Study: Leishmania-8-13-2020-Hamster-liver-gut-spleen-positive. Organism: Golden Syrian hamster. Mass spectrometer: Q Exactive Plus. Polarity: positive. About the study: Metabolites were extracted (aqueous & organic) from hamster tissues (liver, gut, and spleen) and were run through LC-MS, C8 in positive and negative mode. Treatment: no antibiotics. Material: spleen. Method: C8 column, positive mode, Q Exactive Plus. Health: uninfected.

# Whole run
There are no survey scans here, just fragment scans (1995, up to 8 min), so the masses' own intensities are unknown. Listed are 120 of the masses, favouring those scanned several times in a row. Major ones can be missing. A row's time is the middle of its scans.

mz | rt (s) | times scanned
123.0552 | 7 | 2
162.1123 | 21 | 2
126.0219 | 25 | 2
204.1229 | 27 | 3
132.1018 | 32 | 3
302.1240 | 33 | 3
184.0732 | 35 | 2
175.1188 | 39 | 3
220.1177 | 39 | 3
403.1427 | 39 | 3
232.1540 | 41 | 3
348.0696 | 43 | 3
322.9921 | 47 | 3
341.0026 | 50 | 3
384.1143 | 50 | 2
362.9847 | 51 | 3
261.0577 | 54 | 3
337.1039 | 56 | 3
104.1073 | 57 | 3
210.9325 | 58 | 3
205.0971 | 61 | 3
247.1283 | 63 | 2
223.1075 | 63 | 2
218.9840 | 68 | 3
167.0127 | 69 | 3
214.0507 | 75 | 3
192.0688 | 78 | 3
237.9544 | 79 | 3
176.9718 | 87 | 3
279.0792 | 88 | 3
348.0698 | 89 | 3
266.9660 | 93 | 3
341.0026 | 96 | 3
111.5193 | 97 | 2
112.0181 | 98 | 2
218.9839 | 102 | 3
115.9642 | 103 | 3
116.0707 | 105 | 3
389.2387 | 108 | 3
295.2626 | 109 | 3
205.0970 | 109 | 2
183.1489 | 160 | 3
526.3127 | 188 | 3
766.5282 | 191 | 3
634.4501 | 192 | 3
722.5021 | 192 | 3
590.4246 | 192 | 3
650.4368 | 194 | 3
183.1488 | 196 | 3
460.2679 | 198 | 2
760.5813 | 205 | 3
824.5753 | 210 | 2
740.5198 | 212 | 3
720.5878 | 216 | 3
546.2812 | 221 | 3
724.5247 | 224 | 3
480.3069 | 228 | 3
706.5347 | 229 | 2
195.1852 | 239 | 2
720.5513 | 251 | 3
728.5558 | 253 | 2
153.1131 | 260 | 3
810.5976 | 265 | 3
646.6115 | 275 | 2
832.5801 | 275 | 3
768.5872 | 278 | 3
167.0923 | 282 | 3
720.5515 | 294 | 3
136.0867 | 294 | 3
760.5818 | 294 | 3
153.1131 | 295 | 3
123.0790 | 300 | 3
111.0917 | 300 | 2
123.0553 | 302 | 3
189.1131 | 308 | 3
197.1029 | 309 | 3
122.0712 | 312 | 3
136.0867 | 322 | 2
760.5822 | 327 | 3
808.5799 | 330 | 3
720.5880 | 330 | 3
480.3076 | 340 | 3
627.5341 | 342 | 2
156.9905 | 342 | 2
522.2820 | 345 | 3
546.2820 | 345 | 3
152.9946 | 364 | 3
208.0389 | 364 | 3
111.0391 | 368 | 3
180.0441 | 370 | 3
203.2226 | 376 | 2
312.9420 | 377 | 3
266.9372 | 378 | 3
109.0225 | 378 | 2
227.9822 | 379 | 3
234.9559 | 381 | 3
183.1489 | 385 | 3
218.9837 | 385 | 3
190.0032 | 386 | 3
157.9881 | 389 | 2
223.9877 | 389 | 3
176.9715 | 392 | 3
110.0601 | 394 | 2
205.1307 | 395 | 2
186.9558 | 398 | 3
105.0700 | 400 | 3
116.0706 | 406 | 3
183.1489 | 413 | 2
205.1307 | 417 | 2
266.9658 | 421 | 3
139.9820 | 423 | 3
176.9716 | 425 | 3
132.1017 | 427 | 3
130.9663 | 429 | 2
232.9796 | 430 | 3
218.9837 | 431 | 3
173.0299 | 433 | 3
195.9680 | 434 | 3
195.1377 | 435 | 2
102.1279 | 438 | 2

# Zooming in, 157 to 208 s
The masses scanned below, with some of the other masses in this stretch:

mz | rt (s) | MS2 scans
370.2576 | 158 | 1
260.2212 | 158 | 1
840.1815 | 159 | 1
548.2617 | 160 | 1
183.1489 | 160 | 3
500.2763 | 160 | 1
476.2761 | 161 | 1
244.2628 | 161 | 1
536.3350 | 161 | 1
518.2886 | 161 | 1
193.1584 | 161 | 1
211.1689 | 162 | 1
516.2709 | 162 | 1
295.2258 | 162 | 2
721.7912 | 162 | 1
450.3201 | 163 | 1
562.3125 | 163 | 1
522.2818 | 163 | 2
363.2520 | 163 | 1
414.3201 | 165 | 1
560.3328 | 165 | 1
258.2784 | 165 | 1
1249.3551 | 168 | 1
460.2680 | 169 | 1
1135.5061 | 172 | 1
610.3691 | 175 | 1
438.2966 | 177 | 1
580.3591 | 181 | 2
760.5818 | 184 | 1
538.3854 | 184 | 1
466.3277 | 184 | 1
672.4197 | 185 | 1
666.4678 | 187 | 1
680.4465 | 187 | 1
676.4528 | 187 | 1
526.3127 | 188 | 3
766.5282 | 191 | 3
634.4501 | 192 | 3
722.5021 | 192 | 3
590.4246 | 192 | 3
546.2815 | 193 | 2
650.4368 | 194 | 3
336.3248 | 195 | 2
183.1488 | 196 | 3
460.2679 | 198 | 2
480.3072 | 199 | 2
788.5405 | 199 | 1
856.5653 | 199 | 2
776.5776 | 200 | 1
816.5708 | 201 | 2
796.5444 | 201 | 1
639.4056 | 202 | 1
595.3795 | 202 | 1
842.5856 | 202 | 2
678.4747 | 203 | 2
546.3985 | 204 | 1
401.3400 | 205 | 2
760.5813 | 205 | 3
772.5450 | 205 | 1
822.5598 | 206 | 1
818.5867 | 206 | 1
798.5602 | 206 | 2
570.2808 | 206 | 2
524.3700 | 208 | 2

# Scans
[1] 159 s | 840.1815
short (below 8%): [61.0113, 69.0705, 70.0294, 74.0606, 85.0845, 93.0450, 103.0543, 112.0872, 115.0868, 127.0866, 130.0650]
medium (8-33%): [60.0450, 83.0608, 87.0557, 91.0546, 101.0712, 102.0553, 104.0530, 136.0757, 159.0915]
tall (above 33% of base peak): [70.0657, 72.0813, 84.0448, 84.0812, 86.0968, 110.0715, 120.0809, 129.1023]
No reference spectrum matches. No confident formula. Fragments with one fitting formula: 159.0915 C10H11N2+, 130.0650 C9H8N+, 120.0809 C8H10N+, 115.0868 C5H11N2O+, 103.0543 C8H7+, 102.0553 C4H8NO2+, 101.0712 C4H9N2O+, 93.0450 C5H5N2+, 91.0546 C7H7+, 87.0557 C3H7N2O+, 86.0968 C5H12N+, 84.0812 C5H10N+, 84.0448 C4H6NO+, 83.0608 C4H7N2+, 74.0606 C3H8NO+, 72.0813 C4H10N+, 70.0657 C4H8N+, 70.0294 C3H4NO+, 69.0705 C5H9+, 60.0450 C2H6NO+.

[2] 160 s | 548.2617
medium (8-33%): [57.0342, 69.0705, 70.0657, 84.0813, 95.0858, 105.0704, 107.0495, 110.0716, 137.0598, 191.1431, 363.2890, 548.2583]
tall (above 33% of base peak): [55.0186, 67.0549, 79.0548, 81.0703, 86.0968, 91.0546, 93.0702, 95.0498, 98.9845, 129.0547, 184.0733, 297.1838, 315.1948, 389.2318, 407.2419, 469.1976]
Ion formula probably C25H43NO10P+.
Peak formulas, by exact mass:
55.0186: C3H3O+
57.0342: C3H5O+
67.0549: C5H7+
69.0705: C5H9+
70.0657: C4H8N+
79.0548: C6H7+
81.0703: C6H9+
84.0813: C5H10N+
86.0968: C5H12N+
91.0546: C7H7+
93.0702: C7H9+
95.0498: C6H7O+
95.0858: C7H11+
98.9845: H4O4P+
105.0704: C8H9+
107.0495: C7H7O+
129.0547: C6H9O3+
137.0598: C8H9O2+
184.0733: C5H15NO4P+
191.1431: C13H19O+
297.1838: C13H30O5P+
363.2890: C23H39O3+
407.2419: C23H35O6+
469.1976: C23H34O8P+
548.2583: precursor

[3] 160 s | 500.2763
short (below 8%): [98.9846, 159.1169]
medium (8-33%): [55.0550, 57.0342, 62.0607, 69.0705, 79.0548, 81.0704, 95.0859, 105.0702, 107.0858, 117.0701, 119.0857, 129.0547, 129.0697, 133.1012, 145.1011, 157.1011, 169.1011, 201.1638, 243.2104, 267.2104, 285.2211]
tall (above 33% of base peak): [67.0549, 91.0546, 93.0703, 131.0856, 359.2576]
[M+H]+ of LPE 20:5, C25H42NO7P (rule-based lipid annotation).
Peak formulas, by exact mass:
55.0550: C4H7+
57.0342: C3H5O+
62.0607: C2H8NO+
67.0549: C5H7+
69.0705: C5H9+
79.0548: C6H7+
81.0704: C6H9+
91.0546: C7H7+
93.0703: C7H9+
95.0859: C7H11+
98.9846: H4O4P+
105.0702: C8H9+
107.0858: C8H11+
117.0701: C9H9+
119.0857: C9H11+
129.0547: C6H9O3+
129.0697: C10H9+
131.0856: C10H11+
133.1012: C10H13+
145.1011: C11H13+
157.1011: C12H13+
159.1169: C12H15+
169.1011: C13H13+
201.1638: C15H21+
243.2104: C18H27+
285.2211: C20H29O+
359.2576: C23H35O3+

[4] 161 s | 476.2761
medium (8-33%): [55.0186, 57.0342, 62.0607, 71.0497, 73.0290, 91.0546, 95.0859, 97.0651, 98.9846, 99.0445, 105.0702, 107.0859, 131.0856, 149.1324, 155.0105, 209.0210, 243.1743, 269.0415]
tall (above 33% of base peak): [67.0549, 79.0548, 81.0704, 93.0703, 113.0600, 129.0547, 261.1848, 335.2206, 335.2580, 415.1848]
Level 3: LPE 18:3 | C23H42NO7P | [M+H]+.
Peak formulas, by exact mass:
55.0186: C3H3O+
57.0342: C3H5O+
62.0607: C2H8NO+
67.0549: C5H7+
71.0497: C4H7O+
73.0290: C3H5O2+
79.0548: C6H7+
81.0704: C6H9+
91.0546: C7H7+
93.0703: C7H9+
95.0859: C7H11+
97.0651: C6H9O+
98.9846: H4O4P+
99.0445: C5H7O2+
105.0702: C8H9+
107.0859: C8H11+
113.0600: C6H9O2+
129.0547: C6H9O3+
131.0856: C10H11+
149.1324: C11H17+
155.0105: C3H8O5P+
209.0210: C6H10O6P+
243.1743: C17H23O+
261.1848: C17H25O2+
335.2206: C20H31O4+
335.2580: C21H35O3+

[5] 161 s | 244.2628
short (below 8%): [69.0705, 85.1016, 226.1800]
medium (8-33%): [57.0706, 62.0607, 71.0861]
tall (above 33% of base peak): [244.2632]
Ion formula C15H34NO+; adduct and structure open.
Peak formulas, by exact mass:
57.0706: C4H9+
62.0607: C2H8NO+
71.0861: C5H11+
85.1016: C6H13+
244.2632: precursor

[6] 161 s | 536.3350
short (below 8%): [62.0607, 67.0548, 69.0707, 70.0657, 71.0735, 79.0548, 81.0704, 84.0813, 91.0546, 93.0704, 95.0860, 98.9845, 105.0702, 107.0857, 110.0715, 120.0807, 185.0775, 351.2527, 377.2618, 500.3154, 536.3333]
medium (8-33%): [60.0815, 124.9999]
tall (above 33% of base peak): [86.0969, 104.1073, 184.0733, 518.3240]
Likely formula C26H50NO8P ([M+H]+, ion C26H51NO8P+). Class: Glycerophospholipids.
Peak formulas, by exact mass:
60.0815: C3H10N+
86.0969: C5H12N+
104.1073: C5H14NO+
124.9999: C2H6O4P+
184.0733: C5H15NO4P+
518.3240: C26H49NO7P+ (H2O lost)
536.3333: precursor

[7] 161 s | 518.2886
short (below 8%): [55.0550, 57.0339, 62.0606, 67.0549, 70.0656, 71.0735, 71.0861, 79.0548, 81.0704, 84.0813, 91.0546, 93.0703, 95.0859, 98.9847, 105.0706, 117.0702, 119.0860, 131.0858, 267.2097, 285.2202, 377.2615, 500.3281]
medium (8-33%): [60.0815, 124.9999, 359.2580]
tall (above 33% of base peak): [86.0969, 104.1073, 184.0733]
Ion formula probably C25H45NO8P+. Another ion of the same compound would help confirm this.
Peak formulas, by exact mass:
60.0815: C3H10N+
62.0606: C2H8NO+
67.0549: C5H7+
79.0548: C6H7+
81.0704: C6H9+
86.0969: C5H12N+
91.0546: C7H7+
93.0703: C7H9+
98.9847: H4O4P+
104.1073: C5H14NO+
124.9999: C2H6O4P+
184.0733: C5H15NO4P+
359.2580: C23H35O3+

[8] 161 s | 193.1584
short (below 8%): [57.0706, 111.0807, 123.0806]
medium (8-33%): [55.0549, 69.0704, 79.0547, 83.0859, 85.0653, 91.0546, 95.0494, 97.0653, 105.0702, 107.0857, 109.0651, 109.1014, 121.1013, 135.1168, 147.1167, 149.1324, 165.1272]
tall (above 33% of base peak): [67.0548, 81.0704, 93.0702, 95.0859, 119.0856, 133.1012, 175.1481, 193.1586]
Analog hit: 12-Hydroxy lauric acid | O=C(O)CCCCCCCCCCCO | [M+H-2H2O]+ | delta +12.0000 | +C. 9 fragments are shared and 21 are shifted. That gives C13H21O+. The formula is firmer than the structure.
Peak formulas, by exact mass:
55.0549: C4H7+
57.0706: C4H9+
67.0548: C5H7+
69.0704: C5H9+
79.0547: C6H7+
81.0704: C6H9+
83.0859: C6H11+
85.0653: C5H9O+
91.0546: C7H7+
93.0702: C7H9+
95.0494: C6H7O+ (C7H14 lost)
95.0859: C7H11+ (C6H10O lost)
97.0653: C6H9O+ (C7H12 lost)
105.0702: C8H9+ (C5H12O lost)
107.0857: C8H11+ (C5H10O lost)
109.0651: C7H9O+ (C6H12 lost)
109.1014: C8H13+ (C5H8O lost)
111.0807: C7H11O+ (C6H10 lost)
119.0856: C9H11+ (C4H10O lost)
121.1013: C9H13+ (C4H8O lost)
123.0806: C8H11O+ (C5H10 lost)
133.1012: C10H13+ (C3H8O lost)
135.1168: C10H15+ (C3H6O lost)
147.1167: C11H15+ (C2H6O lost)
149.1324: C11H17+ (C2H4O lost)
175.1481: C13H19+ (H2O lost)
193.1586: precursor

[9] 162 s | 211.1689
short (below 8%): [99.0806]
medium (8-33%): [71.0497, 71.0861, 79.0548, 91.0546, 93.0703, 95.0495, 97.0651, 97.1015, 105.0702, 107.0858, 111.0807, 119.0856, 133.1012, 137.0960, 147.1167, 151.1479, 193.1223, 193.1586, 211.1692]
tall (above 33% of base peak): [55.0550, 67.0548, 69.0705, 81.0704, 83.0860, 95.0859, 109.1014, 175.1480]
Probably FA 13:1;O, C13H24O3, as [M+H-H2O]+.
Peak formulas, by exact mass:
55.0550: C4H7+
67.0548: C5H7+
69.0705: C5H9+
71.0497: C4H7O+
71.0861: C5H11+
79.0548: C6H7+
81.0704: C6H9+
83.0860: C6H11+
91.0546: C7H7+
93.0703: C7H9+
95.0495: C6H7O+
95.0859: C7H11+
97.0651: C6H9O+
97.1015: C7H13+
99.0806: C6H11O+
105.0702: C8H9+
107.0858: C8H11+
109.1014: C8H13+
111.0807: C7H11O+
133.1012: C10H13+
137.0960: C9H13O+ (C4H10O lost)
147.1167: C11H15+
151.1479: C11H19+ (C2H4O2 lost)
175.1480: C13H19+ (2 H2O lost)
193.1586: C13H21O+ (H2O lost)
211.1692: precursor

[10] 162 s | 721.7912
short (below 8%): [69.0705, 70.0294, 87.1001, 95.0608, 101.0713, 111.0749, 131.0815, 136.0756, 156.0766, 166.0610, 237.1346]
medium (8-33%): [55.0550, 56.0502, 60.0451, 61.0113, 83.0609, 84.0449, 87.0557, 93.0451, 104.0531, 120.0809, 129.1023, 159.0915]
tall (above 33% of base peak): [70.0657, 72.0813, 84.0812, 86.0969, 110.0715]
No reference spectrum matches. No confident formula. Fragments with one fitting formula: 159.0915 C10H11N2+, 156.0766 C6H10N3O2+, 131.0815 C5H11N2O2+, 120.0809 C8H10N+, 101.0713 C4H9N2O+, 95.0608 C5H7N2+, 93.0451 C5H5N2+, 87.0557 C3H7N2O+, 86.0969 C5H12N+, 84.0812 C5H10N+, 84.0449 C4H6NO+, 83.0609 C4H7N2+, 72.0813 C4H10N+, 70.0657 C4H8N+, 70.0294 C3H4NO+, 69.0705 C5H9+, 60.0451 C2H6NO+, 56.0502 C3H6N+, 55.0550 C4H7+.

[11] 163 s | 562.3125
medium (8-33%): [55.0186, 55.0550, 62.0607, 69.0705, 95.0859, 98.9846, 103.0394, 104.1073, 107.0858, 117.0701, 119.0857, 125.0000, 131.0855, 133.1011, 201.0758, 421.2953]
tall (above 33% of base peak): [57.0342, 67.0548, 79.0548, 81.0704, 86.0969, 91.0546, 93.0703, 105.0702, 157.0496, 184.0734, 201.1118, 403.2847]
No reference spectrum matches. Tentative formulas, best first: C27H49NO9P+, score 0.46. Precursor loses C2H8NO4P to 421.2953. Fragments with one fitting formula: 133.1011 C10H13+, 131.0855 C10H11+, 119.0857 C9H11+, 117.0701 C9H9+, 107.0858 C8H11+, 105.0702 C8H9+, 104.1073 C5H14NO+, 103.0394 C4H7O3+, 95.0859 C7H11+, 93.0703 C7H9+, 91.0546 C7H7+, 86.0969 C5H12N+, 81.0704 C6H9+, 79.0548 C6H7+, 69.0705 C5H9+, 67.0548 C5H7+, 62.0607 C2H8NO+, 57.0342 C3H5O+, 55.0550 C4H7+, 55.0186 C3H3O+.

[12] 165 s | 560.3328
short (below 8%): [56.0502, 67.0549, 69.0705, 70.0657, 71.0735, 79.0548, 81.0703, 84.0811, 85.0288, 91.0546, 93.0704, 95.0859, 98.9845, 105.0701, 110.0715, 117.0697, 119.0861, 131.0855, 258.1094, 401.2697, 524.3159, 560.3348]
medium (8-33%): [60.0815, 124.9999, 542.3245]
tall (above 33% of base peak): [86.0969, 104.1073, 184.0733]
Likely formula C28H50NO8P ([M+H]+, ion C28H51NO8P+). Class: Glycerophospholipids.
Peak formulas, by exact mass:
60.0815: C3H10N+
86.0969: C5H12N+
98.9845: H4O4P+
104.1073: C5H14NO+
124.9999: C2H6O4P+
184.0733: C5H15NO4P+
542.3245: C28H49NO7P+ (H2O lost)
560.3348: precursor

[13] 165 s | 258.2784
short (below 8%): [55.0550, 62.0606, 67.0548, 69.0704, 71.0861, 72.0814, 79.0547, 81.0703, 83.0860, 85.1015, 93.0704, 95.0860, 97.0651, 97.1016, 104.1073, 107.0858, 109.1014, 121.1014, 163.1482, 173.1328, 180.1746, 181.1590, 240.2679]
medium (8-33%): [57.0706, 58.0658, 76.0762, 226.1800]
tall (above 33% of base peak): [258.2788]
Ion formula probably C16H36NO+.
Peak formulas, by exact mass:
55.0550: C4H7+
57.0706: C4H9+
58.0658: C3H8N+
62.0606: C2H8NO+
67.0548: C5H7+
69.0704: C5H9+
71.0861: C5H11+
72.0814: C4H10N+
76.0762: C3H10NO+
81.0703: C6H9+
83.0860: C6H11+
85.1015: C6H13+
95.0860: C7H11+
97.1016: C7H13+
104.1073: C5H14NO+
109.1014: C8H13+
240.2679: C16H34N+ (H2O lost)
258.2788: precursor

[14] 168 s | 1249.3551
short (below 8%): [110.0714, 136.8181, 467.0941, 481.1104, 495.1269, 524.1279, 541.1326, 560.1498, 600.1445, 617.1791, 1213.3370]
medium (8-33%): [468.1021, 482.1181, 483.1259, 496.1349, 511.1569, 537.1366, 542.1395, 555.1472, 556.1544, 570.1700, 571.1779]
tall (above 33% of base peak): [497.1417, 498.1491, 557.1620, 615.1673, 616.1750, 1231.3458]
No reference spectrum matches. No confident formula. Precursor loses H2O to 1231.3458. Fragments with one fitting formula: 110.0714 C5H8N3+.

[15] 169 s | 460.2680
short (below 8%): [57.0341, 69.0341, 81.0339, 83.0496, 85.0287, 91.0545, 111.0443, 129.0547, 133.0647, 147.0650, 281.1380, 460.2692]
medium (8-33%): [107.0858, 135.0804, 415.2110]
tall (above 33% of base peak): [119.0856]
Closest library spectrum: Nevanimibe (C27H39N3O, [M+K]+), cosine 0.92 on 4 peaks; too weak to name it. Tentative formulas, best first: C26H38NO6+, score 0.75. If C26H38NO6+: peaks explained: 415.2110 C24H31O6+, 281.1380 C15H21O5+, 135.0804 C9H11O+, 119.0856 C9H11+, 107.0858 C8H11+, 69.0341 C4H5O+. Precursor loses C2H7N to 415.2110.

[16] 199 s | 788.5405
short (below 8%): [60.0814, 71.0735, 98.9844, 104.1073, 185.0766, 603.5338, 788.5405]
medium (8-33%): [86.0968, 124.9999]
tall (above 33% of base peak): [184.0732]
Probably PS 36:2, C42H78NO10P, as [M+H]+.
Peak formulas, by exact mass:
60.0814: C3H10N+
86.0968: C5H12N+
124.9999: C2H6O4P+
184.0732: C5H15NO4P+
788.5405: precursor

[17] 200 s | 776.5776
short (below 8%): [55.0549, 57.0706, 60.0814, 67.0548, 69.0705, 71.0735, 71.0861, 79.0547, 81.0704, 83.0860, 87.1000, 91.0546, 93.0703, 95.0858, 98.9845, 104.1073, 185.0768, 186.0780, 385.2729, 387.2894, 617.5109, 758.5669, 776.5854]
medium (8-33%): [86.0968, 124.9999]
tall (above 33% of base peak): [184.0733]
Likely formula C42H82NO9P ([M+H]+, ion C42H83NO9P+). Class: Glycerophospholipids.
Peak formulas, by exact mass:
60.0814: C3H10N+
86.0968: C5H12N+
124.9999: C2H6O4P+
184.0733: C5H15NO4P+
776.5854: precursor

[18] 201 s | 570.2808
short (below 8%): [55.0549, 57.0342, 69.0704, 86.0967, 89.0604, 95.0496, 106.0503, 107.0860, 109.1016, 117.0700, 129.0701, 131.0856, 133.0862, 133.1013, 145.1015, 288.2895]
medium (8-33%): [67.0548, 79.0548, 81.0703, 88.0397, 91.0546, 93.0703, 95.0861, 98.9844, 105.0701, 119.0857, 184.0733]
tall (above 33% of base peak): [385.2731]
Ion formula C28H45NO9P+; adduct and structure open. Class: Glycerophospholipids.
Peak formulas, by exact mass:
55.0549: C4H7+
57.0342: C3H5O+
67.0548: C5H7+
79.0548: C6H7+
81.0703: C6H9+
86.0967: C5H12N+
88.0397: C3H6NO2+
89.0604: C4H9O2+
91.0546: C7H7+
93.0703: C7H9+
95.0496: C6H7O+
95.0861: C7H11+
98.9844: H4O4P+
105.0701: C8H9+
106.0503: C3H8NO3+
107.0860: C8H11+
117.0700: C9H9+
119.0857: C9H11+
129.0701: C10H9+
131.0856: C10H11+
133.0862: C6H13O3+
133.1013: C10H13+
184.0733: C5H15NO4P+

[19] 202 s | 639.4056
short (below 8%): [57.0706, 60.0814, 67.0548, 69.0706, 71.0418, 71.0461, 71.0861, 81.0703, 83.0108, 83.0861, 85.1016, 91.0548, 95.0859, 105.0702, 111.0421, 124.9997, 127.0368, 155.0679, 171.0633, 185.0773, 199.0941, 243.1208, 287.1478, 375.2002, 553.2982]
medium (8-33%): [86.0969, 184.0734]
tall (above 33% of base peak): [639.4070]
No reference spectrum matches. No confident formula. Fragments with one fitting formula: 105.0702 C8H9+, 95.0859 C7H11+, 91.0548 C7H7+, 86.0969 C5H12N+, 85.1016 C6H13+, 83.0861 C6H11+, 81.0703 C6H9+, 71.0861 C5H11+, 69.0706 C5H9+, 67.0548 C5H7+, 60.0814 C3H10N+, 57.0706 C4H9+.

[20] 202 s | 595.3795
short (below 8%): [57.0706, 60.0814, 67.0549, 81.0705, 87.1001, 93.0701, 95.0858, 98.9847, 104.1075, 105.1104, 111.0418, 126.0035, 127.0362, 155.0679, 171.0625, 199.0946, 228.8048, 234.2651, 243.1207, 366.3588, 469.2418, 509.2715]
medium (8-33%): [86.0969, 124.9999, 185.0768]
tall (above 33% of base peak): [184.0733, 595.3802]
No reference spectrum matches. No confident formula. Fragments with one fitting formula: 104.1075 C5H14NO+, 86.0969 C5H12N+, 60.0814 C3H10N+.

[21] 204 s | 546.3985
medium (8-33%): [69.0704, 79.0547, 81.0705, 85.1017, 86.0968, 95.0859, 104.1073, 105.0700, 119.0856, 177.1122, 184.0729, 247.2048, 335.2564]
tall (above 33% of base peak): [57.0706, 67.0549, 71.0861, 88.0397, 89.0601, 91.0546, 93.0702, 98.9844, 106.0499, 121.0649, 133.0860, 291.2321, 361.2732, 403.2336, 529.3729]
Ion formula probably C29H56NO8+. Class: Phenol ethers.
Peak formulas, by exact mass:
57.0706: C4H9+
67.0549: C5H7+
69.0704: C5H9+
71.0861: C5H11+
79.0547: C6H7+
81.0705: C6H9+
85.1017: C6H13+
91.0546: C7H7+
93.0702: C7H9+
95.0859: C7H11+
105.0700: C8H9+
119.0856: C9H11+
121.0649: C8H9O+
247.2048: C17H27O+
291.2321: C19H31O2+
403.2336: C20H35O8+
529.3729: C29H53O8+ (NH3 lost)

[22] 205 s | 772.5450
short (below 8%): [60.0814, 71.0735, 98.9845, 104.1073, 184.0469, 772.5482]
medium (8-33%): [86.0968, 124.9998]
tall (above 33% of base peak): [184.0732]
Probably PC 34:3;O, C42H78NO9P, as [M+H]+.
Peak formulas, by exact mass:
60.0814: C3H10N+
86.0968: C5H12N+
124.9998: C2H6O4P+
184.0732: C5H15NO4P+
772.5482: precursor

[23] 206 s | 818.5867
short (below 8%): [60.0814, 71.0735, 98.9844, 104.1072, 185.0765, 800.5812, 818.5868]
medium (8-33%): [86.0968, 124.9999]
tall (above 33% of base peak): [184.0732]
Tentatively the lipid PC 36:2;O2 (C44H84NO10P, [M+H]+).
Peak formulas, by exact mass:
60.0814: C3H10N+
86.0968: C5H12N+
124.9999: C2H6O4P+
184.0732: C5H15NO4P+
818.5868: precursor

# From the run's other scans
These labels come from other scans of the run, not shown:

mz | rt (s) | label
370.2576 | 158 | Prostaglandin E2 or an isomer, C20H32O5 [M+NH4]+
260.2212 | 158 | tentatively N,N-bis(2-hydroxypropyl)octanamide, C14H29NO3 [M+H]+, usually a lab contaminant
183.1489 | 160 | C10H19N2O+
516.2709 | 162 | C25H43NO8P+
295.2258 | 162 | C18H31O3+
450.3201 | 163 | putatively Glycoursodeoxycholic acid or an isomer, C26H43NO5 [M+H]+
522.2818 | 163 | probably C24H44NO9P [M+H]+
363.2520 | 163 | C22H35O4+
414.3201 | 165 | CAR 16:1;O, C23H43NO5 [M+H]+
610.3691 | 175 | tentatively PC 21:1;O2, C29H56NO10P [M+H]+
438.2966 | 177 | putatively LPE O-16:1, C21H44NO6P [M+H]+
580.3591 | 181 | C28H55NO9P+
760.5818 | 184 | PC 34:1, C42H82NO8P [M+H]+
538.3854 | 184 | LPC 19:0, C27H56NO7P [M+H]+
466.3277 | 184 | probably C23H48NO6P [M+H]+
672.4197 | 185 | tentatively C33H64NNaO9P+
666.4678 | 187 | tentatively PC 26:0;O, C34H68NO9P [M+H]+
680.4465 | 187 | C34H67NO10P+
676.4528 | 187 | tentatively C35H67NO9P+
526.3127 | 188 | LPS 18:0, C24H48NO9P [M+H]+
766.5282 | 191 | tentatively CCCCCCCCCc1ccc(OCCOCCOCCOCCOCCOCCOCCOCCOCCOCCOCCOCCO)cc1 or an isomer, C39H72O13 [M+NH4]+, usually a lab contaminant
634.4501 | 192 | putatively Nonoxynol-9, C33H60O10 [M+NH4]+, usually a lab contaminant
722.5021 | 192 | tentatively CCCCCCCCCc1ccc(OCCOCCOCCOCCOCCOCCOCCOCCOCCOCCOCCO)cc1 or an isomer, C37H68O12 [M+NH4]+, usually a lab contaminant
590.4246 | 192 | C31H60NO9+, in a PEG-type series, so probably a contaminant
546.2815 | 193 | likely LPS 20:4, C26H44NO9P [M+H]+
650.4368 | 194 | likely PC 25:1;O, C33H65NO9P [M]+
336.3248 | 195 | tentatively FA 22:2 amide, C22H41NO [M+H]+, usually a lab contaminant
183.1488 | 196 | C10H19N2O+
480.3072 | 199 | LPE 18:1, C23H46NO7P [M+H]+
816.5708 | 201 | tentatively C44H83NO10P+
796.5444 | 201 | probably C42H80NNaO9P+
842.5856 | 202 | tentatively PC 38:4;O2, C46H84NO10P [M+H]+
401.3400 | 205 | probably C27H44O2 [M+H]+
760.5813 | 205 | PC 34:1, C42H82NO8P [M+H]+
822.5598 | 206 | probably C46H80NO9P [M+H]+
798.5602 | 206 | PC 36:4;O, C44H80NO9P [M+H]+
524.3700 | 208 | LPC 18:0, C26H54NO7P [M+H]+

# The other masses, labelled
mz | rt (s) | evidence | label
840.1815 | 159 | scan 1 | unlabelled
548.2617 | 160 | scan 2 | tentatively C25H43NO10P+
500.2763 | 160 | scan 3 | LPE 20:5, C25H42NO7P [M+H]+
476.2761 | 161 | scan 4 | LPE 18:3, C23H42NO7P [M+H]+
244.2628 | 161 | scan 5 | C15H34NO+
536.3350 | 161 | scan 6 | probably C26H50NO8P [M+H]+
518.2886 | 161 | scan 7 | tentatively C25H45NO8P+
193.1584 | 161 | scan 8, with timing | probably [M+H-2H2O]+ of the molecule that gives 211.1689 (likely FA 13:1;O)
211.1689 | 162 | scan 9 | likely FA 13:1;O, C13H24O3 [M+H-H2O]+
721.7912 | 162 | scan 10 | unlabelled
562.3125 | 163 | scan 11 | unlabelled
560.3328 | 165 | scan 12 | probably C28H50NO8P [M+H]+
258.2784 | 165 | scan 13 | tentatively C16H36NO+
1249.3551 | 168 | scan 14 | unlabelled
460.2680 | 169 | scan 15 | unlabelled
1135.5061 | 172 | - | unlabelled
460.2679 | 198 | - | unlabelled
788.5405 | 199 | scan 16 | likely PS 36:2, C42H78NO10P [M+H]+
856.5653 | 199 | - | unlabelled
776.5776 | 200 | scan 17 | probably C42H82NO9P [M+H]+
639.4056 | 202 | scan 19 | unlabelled
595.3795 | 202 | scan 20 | unlabelled
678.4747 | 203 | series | likely a PEG-type polymer or detergent, in a series 44.026 Da apart in neutral mass
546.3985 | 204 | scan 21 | tentatively C29H56NO8+, in a PEG-type series, so probably a contaminant
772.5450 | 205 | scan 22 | likely PC 34:3;O, C42H78NO9P [M+H]+
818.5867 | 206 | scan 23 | tentatively PC 36:2;O2, C44H84NO10P [M+H]+
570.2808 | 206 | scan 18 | C28H45NO9P+

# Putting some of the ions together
- At 162 s, 2 masses probably come from one molecule, likely FA 13:1;O (C13H24O3): 211.1689 [M+H-H2O]+ and 193.1584 [M+H-2H2O]+.